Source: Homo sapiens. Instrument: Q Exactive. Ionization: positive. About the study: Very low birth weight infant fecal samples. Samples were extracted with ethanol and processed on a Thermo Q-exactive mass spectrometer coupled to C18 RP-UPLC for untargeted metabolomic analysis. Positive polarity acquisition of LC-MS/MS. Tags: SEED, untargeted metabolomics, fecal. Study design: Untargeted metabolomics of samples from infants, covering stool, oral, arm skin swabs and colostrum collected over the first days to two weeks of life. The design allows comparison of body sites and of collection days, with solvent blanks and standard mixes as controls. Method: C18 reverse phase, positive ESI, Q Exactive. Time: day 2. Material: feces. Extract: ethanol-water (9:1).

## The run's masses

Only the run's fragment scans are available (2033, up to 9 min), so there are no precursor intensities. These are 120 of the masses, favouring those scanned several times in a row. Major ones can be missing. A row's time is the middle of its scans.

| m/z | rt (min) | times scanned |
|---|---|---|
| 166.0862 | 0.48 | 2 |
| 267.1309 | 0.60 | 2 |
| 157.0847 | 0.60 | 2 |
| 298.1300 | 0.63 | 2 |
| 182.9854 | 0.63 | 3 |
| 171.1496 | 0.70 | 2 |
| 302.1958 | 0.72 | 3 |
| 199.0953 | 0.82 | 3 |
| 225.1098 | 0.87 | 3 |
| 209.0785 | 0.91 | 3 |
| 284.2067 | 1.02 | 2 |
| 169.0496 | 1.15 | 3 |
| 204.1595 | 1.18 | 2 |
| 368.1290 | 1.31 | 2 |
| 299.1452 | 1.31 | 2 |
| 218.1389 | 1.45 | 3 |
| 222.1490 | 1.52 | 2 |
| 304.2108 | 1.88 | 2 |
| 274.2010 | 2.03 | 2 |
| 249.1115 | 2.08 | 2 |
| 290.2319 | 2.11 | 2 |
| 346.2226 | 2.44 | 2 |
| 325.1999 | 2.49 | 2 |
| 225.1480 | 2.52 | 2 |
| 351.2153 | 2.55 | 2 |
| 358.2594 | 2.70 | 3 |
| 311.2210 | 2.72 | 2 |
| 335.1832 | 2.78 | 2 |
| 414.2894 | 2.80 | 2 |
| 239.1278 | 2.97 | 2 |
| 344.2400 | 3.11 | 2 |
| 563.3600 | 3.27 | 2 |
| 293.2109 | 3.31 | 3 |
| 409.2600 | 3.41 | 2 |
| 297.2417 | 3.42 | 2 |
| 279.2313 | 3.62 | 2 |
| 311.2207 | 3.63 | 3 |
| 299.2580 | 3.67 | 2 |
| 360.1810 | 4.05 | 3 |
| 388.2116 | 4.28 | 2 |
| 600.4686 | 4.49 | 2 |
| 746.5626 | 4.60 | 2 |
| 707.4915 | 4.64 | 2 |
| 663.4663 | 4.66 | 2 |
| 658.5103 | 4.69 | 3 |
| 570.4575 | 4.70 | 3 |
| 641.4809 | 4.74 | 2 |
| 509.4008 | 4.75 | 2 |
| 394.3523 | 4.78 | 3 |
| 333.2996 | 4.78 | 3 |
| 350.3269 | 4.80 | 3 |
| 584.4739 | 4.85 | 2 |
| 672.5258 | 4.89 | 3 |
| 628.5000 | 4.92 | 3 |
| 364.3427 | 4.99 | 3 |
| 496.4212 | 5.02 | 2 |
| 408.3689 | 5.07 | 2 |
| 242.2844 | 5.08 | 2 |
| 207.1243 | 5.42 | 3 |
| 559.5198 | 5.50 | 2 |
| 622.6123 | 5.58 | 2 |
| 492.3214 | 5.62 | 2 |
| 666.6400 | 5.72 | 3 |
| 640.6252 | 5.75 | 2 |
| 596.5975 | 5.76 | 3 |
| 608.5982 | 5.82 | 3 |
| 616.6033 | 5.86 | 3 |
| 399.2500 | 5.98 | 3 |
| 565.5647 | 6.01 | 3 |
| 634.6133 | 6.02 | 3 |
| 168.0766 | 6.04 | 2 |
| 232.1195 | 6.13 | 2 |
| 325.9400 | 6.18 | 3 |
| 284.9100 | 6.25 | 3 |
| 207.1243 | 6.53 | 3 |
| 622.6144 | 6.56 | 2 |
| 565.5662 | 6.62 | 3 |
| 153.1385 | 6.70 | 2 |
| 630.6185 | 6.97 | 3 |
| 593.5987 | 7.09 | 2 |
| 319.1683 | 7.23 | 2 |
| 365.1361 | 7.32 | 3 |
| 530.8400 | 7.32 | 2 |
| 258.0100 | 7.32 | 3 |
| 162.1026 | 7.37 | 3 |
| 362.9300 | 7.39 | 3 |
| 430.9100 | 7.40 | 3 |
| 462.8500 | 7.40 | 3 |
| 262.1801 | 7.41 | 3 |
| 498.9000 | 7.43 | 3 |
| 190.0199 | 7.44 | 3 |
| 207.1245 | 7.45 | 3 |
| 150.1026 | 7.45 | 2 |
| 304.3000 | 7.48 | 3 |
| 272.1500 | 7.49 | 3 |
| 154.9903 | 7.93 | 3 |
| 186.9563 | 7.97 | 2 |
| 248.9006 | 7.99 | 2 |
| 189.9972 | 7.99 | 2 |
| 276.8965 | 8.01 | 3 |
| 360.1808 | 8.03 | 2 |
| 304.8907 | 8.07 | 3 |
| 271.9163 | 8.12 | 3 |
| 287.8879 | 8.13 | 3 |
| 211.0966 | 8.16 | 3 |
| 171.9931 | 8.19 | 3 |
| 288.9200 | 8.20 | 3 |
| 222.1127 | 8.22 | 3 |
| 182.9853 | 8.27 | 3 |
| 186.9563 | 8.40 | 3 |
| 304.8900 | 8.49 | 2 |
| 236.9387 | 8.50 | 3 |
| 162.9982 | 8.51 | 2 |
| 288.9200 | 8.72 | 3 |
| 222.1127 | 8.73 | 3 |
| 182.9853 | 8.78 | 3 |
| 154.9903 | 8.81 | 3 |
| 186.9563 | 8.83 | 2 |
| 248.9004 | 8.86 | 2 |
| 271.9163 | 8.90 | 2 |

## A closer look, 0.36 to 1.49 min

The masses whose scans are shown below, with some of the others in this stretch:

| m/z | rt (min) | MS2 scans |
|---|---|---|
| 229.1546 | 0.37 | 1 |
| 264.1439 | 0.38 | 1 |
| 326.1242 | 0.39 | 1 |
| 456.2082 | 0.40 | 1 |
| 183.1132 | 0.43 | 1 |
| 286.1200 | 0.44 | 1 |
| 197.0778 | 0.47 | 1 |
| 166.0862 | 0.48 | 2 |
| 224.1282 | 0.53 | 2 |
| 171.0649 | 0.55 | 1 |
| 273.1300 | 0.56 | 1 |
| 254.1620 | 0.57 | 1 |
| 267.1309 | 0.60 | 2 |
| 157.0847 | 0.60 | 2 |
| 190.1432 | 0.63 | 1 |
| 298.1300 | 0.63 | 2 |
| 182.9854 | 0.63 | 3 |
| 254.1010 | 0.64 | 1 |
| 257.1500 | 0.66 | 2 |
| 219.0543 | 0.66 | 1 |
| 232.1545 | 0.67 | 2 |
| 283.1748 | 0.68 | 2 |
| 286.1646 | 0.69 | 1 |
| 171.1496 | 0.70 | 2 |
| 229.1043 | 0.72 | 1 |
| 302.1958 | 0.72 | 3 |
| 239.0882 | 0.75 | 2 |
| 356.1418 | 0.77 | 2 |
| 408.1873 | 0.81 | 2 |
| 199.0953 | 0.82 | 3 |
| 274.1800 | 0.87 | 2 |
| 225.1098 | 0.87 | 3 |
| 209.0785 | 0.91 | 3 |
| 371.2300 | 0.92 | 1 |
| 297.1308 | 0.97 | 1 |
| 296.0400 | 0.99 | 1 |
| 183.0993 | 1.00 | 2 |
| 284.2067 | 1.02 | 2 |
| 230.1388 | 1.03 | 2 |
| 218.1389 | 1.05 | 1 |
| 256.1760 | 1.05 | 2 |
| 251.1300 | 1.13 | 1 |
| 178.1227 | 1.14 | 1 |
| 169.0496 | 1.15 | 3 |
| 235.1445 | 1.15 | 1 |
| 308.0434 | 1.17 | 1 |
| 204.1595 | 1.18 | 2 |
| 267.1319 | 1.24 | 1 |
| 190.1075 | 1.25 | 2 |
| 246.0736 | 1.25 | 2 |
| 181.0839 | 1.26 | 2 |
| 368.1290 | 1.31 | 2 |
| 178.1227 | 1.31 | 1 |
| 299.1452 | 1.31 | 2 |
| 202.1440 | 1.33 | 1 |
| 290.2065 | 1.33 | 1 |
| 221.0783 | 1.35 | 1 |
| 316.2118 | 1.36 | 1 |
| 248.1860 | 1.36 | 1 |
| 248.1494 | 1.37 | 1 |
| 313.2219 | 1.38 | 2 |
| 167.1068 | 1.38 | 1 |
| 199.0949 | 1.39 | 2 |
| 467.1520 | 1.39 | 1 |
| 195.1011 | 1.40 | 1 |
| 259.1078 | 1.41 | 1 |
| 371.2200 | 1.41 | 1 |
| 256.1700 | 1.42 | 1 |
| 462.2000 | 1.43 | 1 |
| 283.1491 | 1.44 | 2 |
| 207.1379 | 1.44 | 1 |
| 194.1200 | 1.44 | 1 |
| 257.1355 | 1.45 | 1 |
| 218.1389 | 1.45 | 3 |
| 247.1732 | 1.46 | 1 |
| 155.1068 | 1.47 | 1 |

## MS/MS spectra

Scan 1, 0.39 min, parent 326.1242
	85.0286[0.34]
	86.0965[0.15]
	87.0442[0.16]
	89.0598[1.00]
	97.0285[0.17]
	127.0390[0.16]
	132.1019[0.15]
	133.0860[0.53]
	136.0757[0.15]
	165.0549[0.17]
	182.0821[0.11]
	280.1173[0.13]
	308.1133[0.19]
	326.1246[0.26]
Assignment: Ion C15H20NO7+, likely [M+H]+ of C15H19NO7; structure open. (p = 0.81).
Annotated peaks: 85.0286 = C4H5O2+; 86.0965 = C5H12N+; 87.0442 = C4H7O2+; 89.0598 = C4H9O2+; 97.0285 = C5H5O2+; 127.0390 = C6H7O3+; 132.1019 = C6H14NO2+; 133.0860 = C6H13O3+; 136.0757 = C8H10NO+; 165.0549 = C9H9O3+; 182.0821 = C9H12NO3+; 280.1173 = C14H18NO5+; 308.1133 = C15H18NO6+; 326.1246 = precursor

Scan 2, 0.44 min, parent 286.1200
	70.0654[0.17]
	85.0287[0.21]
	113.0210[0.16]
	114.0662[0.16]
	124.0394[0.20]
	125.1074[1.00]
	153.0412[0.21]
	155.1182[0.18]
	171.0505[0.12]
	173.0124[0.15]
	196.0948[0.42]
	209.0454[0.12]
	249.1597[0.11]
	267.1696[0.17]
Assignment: Low-mass fragments fit 85.0287 C4H5O2+, 70.0654 C4H8N+. Commonly read as 70.0654 (proline immonium), though other structures fit.

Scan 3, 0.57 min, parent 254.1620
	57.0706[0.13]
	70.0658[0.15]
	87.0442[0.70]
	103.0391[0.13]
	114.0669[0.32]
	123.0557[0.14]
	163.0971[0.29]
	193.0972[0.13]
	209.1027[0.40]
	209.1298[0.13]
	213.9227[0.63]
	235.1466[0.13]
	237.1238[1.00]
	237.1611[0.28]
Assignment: Ion formula probably C11H20N5O2+. A better scan would help confirm this. (p = 0.74).
Chance of each structure for C11H19N5O2 [M+H]+: Verpacamide A, NC(N)=NCCCC1NC(=O)C2CCCN2C1=O 32%; none of these 68%
Annotated peaks: 57.0706 = C4H9+; 70.0658 = C4H8N+; 87.0442 = C4H7O2+; 114.0669 = C4H8N3O+; 123.0557 = C6H7N2O+; 163.0971 = C8H11N4+; 193.0972 = C10H13N2O2+; 209.1027 = C9H13N4O2+

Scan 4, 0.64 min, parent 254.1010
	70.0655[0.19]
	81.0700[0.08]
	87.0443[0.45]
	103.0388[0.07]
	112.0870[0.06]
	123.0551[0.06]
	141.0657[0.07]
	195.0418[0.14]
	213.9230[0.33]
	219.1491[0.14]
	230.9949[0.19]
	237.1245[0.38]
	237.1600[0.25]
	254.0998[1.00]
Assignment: Low-mass fragments fit 103.0388 C4H7O3+, 87.0443 C4H7O2+, 81.0700 C6H9+, 70.0655 C4H8N+. Commonly read as 70.0655 (proline immonium), though other structures fit.

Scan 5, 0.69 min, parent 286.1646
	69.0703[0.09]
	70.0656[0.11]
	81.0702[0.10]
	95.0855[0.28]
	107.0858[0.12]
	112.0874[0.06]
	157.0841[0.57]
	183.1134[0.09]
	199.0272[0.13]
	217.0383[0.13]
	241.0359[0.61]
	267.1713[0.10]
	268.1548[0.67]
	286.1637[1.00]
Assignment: Ion formula probably C14H24NO5+. A better scan would help confirm this.

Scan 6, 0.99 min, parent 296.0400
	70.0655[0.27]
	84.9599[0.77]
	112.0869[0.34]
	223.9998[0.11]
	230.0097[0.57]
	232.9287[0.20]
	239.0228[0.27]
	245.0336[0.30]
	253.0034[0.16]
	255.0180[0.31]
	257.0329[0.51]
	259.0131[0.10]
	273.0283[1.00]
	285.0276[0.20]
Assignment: Low-mass fragments fit 70.0655 C4H8N+. Commonly read as 70.0655 (proline immonium), though other structures fit.

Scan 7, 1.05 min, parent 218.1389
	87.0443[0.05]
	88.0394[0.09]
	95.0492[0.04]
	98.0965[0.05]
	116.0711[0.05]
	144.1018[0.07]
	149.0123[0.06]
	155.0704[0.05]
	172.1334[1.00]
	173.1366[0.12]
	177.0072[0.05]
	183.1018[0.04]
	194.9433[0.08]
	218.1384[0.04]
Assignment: Ion formula C10H20NO4+; adduct and structure open. (p = 1.00).
Annotated peaks: 87.0443 = C4H7O2+; 88.0394 = C3H6NO2+; 98.0965 = C6H12N+; 116.0711 = C5H10NO2+; 144.1018 = C7H14NO2+; 155.0704 = C8H11O3+; 172.1334 = C9H18NO2+; 183.1018 = C10H15O3+; 218.1384 = precursor

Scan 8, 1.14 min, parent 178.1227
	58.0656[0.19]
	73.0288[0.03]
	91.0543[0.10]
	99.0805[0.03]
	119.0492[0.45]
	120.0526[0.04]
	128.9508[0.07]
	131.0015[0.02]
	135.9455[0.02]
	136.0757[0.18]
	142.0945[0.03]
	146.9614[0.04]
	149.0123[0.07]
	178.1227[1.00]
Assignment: Ion formula C11H16NO+; adduct and structure open. (p = 1.00).
Chance of each structure: Deterenol, CC(C)NCC(O)c1ccc(O)cc1 as [M+H-H2O]+ 16%; trimethyl(phenacyl)azanium, C[N+](C)(C)CC(=O)c1ccccc1 as [M]+ 9%; none of these 75%
Annotated peaks: 58.0656 = C3H8N+; 91.0543 = C7H7+; 99.0805 = C6H11O+; 119.0492 = C8H7O+; 136.0757 = C8H10NO+; 178.1227 = precursor

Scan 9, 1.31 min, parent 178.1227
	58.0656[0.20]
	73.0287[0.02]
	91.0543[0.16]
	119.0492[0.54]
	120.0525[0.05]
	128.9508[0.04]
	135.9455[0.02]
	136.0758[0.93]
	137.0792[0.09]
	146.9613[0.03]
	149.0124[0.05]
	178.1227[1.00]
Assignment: Ion formula C11H16NO+; adduct and structure open. (p = 1.00).
Chance of each structure: Deterenol, CC(C)NCC(O)c1ccc(O)cc1 as [M+H-H2O]+ 16%; trimethyl(phenacyl)azanium, C[N+](C)(C)CC(=O)c1ccccc1 as [M]+ 9%; none of these 75%
Annotated peaks: 58.0656 = C3H8N+; 91.0543 = C7H7+; 119.0492 = C8H7O+; 136.0758 = C8H10NO+; 178.1227 = precursor

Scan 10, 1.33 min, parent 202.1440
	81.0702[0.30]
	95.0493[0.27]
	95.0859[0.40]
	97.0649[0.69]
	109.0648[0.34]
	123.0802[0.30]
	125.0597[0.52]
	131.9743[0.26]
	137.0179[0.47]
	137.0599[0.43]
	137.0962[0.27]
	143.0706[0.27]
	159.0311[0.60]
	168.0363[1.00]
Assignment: Ion formula probably C10H20NO3+. (p = 0.81).
Annotated peaks: 81.0702 = C6H9+; 95.0493 = C6H7O+; 95.0859 = C7H11+; 97.0649 = C6H9O+; 109.0648 = C7H9O+; 123.0802 = C8H11O+; 125.0597 = C7H9O2+; 137.0962 = C9H13O+; 143.0706 = C7H11O3+

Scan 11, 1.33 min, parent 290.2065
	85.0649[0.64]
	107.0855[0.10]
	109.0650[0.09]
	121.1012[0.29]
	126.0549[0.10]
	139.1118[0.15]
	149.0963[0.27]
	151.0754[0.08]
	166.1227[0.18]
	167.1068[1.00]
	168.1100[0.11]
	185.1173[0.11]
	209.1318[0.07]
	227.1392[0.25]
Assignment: Ranked ion formulas (unconfirmed): C13H28N3O4+, score 0.15.

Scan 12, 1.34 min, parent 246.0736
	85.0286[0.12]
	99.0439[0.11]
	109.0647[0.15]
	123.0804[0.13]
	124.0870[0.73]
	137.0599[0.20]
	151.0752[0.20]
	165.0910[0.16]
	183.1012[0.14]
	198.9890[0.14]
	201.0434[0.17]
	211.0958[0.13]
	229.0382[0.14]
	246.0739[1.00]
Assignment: Ion formula probably C11H13NNaO4+. A better scan would help confirm this.

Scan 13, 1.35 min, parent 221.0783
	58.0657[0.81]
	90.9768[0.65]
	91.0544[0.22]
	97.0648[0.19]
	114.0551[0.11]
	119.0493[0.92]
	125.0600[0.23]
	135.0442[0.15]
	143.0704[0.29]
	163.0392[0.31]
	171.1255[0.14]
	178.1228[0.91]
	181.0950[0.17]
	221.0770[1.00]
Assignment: Ion C10H14NaO4+, likely [M+Na]+ of C10H14O4; structure open.

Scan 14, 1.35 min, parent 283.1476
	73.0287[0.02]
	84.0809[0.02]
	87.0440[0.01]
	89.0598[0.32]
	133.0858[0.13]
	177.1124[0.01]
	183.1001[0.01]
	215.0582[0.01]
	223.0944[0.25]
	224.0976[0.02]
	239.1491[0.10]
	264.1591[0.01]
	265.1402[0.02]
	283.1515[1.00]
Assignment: Low-mass fragments fit 89.0598 C4H9O2+, 84.0809 C5H10N+, 73.0287 C3H5O2+. Commonly read as 89.0598 (polyethylene glycol unit), though other structures fit.

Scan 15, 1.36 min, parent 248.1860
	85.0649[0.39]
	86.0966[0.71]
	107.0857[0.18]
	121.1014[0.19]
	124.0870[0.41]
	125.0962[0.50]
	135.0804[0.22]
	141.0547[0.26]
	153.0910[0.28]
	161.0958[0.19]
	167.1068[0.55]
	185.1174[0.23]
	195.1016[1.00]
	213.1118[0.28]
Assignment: Ion formula C12H26NO4+; adduct and structure open. (p = 0.98).
Annotated peaks: 85.0649 = C5H9O+; 107.0857 = C8H11+; 121.1014 = C9H13+; 125.0962 = C8H13O+; 135.0804 = C9H11O+; 153.0910 = C9H13O2+; 167.1068 = C10H15O2+; 185.1174 = C10H17O3+

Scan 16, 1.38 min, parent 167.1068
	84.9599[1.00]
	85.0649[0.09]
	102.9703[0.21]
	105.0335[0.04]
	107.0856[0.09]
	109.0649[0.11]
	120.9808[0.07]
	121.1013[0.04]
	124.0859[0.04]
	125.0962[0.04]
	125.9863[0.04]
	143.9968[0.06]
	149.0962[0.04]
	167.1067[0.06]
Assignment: Ion C10H15O2+, likely [M+H]+ of C10H14O2; structure open. Much of the strong signal is not assigned to this ion.

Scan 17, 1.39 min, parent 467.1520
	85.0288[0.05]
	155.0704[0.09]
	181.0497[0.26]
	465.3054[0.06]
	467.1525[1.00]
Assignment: Ion formula probably C20H28NaO11+. A better scan would help confirm this. (p = 0.83).
Chance of each structure for C20H28O11 [M+Na]+: C=CC1C(OC2OC(CO)C(O)C(O)C2O)OC=C(C(=O)OC)C1C=CCC(=O)OC 10%; none of these 90%
Annotated peaks: 85.0288 = C4H5O2+; 155.0704 = C8H11O3+; 181.0497 = C9H9O4+; 467.1525 = precursor

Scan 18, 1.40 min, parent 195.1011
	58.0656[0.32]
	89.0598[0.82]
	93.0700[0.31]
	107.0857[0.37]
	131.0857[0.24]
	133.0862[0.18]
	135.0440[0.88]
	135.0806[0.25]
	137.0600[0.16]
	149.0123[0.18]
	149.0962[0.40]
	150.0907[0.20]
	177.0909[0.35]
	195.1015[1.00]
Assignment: Ion C11H15O3+, likely [M+H]+ of C11H14O3; structure open. (p = 0.82).
Annotated peaks: 93.0700 = C7H9+; 107.0857 = C8H11+; 131.0857 = C10H11+; 135.0440 = C8H7O2+; 135.0806 = C9H11O+; 137.0600 = C8H9O2+; 149.0962 = C10H13O+; 177.0909 = C11H13O2+; 195.1015 = precursor

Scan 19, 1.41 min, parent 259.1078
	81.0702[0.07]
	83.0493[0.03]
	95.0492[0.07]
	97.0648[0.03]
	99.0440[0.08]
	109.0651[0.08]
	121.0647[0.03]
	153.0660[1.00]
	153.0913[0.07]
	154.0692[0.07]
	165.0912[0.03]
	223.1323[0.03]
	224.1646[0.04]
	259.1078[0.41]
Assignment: Ion C14H15N2O3+, likely [M+H]+ of C14H14N2O3; structure open. (p = 0.80).
Annotated peaks: 81.0702 = C6H9+; 95.0492 = C6H7O+; 99.0440 = C5H7O2+; 109.0651 = C7H9O+; 153.0660 = C7H9N2O2+; 259.1078 = precursor

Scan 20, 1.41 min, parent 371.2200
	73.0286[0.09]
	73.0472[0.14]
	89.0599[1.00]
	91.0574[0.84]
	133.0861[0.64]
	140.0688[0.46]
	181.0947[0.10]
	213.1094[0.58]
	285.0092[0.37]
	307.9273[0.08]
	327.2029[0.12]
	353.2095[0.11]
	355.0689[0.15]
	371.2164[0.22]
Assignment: Neutral losses: H2O to 353.2095. Low-mass fragments fit 89.0599 C4H9O2+, 73.0286 C3H5O2+. Commonly read as 89.0599 (polyethylene glycol unit), though other structures fit.

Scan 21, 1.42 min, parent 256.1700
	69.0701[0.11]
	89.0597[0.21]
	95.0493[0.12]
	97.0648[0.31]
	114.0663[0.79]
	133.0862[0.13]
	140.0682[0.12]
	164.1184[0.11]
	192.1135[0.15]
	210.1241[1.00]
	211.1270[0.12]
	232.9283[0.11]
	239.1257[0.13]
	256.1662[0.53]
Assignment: Low-mass fragments fit 69.0701 C5H9+.

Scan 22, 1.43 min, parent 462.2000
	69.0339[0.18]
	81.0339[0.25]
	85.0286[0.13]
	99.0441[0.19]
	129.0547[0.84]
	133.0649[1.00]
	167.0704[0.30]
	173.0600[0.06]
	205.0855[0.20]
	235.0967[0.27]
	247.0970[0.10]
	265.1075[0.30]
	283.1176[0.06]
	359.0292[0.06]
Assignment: Ion C20H32NO11+, likely [M+NH4]+ of C20H28O11; structure open. (p = 0.81).
Annotated peaks: 69.0339 = C4H5O+; 81.0339 = C5H5O+; 85.0286 = C4H5O2+; 99.0441 = C5H7O2+; 129.0547 = C6H9O3+; 133.0649 = C9H9O+; 167.0704 = C9H11O3+; 173.0600 = C11H9O2+; 205.0855 = C12H13O3+; 235.0967 = C13H15O4+; 247.0970 = C14H15O4+; 265.1075 = C14H17O5+; 283.1176 = C14H19O6+

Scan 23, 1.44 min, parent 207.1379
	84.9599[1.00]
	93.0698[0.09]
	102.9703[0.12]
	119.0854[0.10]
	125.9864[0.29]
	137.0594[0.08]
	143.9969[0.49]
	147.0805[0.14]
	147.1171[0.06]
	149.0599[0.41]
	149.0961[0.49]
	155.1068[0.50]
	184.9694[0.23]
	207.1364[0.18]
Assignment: Ion C13H19O2+, likely [M+H]+ of C13H18O2; structure open.

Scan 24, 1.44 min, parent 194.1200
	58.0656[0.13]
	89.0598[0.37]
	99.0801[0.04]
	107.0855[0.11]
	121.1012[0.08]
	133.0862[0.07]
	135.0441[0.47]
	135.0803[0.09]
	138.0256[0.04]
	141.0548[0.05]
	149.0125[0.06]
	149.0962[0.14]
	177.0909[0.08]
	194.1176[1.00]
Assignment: Ion C11H16NO2+, likely [M+H]+ of C11H15NO2; structure open. (p = 0.84).
Annotated peaks: 58.0656 = C3H8N+; 99.0801 = C6H11O+; 107.0855 = C8H11+; 121.1012 = C9H13+; 135.0441 = C8H7O2+; 135.0803 = C9H11O+; 149.0962 = C10H13O+; 177.0909 = C11H13O2+; 194.1176 = precursor

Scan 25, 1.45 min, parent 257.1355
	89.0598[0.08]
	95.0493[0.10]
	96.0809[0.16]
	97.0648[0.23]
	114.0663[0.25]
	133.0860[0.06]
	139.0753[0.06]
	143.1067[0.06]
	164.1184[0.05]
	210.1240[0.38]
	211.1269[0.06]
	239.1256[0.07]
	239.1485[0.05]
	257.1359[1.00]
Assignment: Ion formula probably C11H22NaO5+. A better scan would help confirm this. (p = 0.65).
Annotated peaks: 89.0598 = C4H9O2+; 95.0493 = C6H7O+; 97.0648 = C6H9O+; 133.0860 = C6H13O3+; 139.0753 = C8H11O2+; 143.1067 = C8H15O2+; 239.1256 = C11H20NaO4+; 257.1359 = precursor

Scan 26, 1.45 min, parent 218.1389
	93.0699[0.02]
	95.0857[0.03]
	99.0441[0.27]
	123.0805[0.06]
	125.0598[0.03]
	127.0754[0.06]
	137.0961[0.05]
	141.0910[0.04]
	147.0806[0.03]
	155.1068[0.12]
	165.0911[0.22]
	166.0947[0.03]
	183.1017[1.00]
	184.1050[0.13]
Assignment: Ion C10H20NO4+, likely [M+NH4]+ of C10H16O4; structure open. (p = 0.99).
Chance of each structure for C10H16O4 [M+NH4]+: 6,9-dioxo-decanoic acid, CC(=O)CCC(=O)CCCCC(=O)O 18%; none of these 82%
Annotated peaks: 99.0441 = C5H7O2+; 123.0805 = C8H11O+; 127.0754 = C7H11O2+; 137.0961 = C9H13O+; 141.0910 = C8H13O2+; 155.1068 = C9H15O2+; 165.0911 = C10H13O2+; 183.1017 = C10H15O3+

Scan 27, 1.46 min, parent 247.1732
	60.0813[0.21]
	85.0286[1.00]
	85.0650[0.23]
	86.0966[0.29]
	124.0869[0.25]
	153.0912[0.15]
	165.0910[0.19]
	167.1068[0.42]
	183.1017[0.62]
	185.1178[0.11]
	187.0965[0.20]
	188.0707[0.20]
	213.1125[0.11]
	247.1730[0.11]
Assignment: Ion formula probably C12H24NO4+. What was isolated is the M+1 isotope of that ion. (p = 0.65)

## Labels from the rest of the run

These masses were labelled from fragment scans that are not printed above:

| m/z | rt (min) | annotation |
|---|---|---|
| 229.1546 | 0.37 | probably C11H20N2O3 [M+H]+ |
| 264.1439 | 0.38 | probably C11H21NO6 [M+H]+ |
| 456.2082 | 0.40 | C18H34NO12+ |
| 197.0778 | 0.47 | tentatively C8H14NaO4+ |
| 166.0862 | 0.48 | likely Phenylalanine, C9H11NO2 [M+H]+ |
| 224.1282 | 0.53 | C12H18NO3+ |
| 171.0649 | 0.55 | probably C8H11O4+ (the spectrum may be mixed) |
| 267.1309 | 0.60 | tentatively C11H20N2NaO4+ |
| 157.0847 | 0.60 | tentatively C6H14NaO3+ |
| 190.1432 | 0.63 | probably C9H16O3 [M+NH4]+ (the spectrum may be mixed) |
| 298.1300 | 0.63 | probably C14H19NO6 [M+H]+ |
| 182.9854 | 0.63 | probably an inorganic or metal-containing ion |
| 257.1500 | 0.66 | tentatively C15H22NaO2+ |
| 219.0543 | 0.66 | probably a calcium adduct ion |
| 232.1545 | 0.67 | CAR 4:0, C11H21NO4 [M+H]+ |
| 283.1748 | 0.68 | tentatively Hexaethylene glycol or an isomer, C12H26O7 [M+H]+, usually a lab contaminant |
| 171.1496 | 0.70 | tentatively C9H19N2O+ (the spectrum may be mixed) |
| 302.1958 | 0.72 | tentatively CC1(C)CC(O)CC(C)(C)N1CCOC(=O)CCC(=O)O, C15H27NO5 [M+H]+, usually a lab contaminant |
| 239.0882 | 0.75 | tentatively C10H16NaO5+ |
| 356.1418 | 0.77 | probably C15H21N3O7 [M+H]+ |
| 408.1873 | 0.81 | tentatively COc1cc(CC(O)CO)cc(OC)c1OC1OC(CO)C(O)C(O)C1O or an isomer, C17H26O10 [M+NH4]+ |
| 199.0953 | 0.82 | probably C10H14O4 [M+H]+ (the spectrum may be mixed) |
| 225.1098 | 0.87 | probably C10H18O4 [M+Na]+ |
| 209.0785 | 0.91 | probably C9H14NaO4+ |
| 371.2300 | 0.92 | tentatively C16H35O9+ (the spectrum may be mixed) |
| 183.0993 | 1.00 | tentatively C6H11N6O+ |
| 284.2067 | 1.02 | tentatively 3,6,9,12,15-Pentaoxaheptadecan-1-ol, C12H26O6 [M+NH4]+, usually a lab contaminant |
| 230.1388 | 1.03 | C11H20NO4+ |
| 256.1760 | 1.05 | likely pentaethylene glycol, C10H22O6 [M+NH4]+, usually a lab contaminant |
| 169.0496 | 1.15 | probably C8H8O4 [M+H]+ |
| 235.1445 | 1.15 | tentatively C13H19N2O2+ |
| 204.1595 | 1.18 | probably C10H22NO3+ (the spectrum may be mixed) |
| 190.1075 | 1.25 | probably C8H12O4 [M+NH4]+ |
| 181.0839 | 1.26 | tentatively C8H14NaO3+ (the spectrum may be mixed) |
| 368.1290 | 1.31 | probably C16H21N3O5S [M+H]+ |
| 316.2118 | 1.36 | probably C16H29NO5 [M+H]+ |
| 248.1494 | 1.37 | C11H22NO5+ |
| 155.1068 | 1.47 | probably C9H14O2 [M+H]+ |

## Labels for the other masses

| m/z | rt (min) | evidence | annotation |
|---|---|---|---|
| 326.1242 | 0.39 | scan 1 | probably C15H19NO7 [M+H]+ |
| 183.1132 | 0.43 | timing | probably [M+NH4]+ of the molecule that gives 166.0862 (likely Phenylalanine) |
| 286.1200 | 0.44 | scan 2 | unassigned |
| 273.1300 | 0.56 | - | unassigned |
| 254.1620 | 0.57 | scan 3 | tentatively C11H20N5O2+ |
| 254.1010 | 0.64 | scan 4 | unassigned |
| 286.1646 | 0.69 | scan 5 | tentatively C14H24NO5+ |
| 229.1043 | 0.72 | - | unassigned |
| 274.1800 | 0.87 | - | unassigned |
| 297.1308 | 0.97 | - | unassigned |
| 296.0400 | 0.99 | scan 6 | unassigned |
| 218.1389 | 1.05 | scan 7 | C10H20NO4+ |
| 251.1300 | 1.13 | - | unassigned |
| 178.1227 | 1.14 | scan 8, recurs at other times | C11H16NO+ (perhaps background, or a peak's tail) |
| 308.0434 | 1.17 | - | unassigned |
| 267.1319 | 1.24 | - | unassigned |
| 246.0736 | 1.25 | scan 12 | tentatively C11H13NNaO4+ |
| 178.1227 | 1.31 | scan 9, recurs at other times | C11H16NO+ (perhaps background, or a peak's tail) |
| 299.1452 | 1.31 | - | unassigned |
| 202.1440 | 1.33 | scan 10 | tentatively C10H20NO3+ |
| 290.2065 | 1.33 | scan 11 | unassigned |
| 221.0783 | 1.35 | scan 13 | probably C10H14O4 [M+Na]+ |
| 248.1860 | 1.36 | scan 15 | C12H26NO4+ |
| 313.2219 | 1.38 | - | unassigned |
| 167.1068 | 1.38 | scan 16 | probably C10H14O2 [M+H]+ (the spectrum may be mixed) |
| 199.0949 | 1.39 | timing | probably [M+H]+ of the molecule that gives 221.0783 (C10H14O4) |
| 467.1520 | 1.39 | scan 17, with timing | probably [M+Na]+ of the molecule that gives 462.2000 (C20H28O11) |
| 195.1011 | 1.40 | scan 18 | probably C11H14O3 [M+H]+ |
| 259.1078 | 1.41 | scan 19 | probably C14H14N2O3 [M+H]+ |
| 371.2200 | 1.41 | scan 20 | unassigned |
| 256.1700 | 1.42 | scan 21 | unassigned |
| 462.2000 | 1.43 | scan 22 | probably C20H28O11 [M+NH4]+ |
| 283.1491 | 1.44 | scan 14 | unassigned |
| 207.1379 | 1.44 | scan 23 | probably C13H18O2 [M+H]+ |
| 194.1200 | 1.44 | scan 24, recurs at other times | probably C11H15NO2 [M+H]+ (perhaps background, or a peak's tail) |
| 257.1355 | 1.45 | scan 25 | tentatively C11H22NaO5+ |
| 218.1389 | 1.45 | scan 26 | probably C10H16O4 [M+NH4]+ |
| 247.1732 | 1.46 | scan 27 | perhaps an isotope peak of C12H24NO4+ |

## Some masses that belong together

- At 0.48 min, 2 masses probably come from one molecule, likely Phenylalanine (C9H11NO2): 166.0862 [M+H]+ and 183.1132 [M+NH4]+.
- At 1.35 min, 2 masses probably come from one molecule, C10H14O4: 221.0783 [M+Na]+ and 199.0949 [M+H]+.
- At 1.43 min, 2 masses probably come from one molecule, C20H28O11: 462.2000 [M+NH4]+ and 467.1520 [M+Na]+.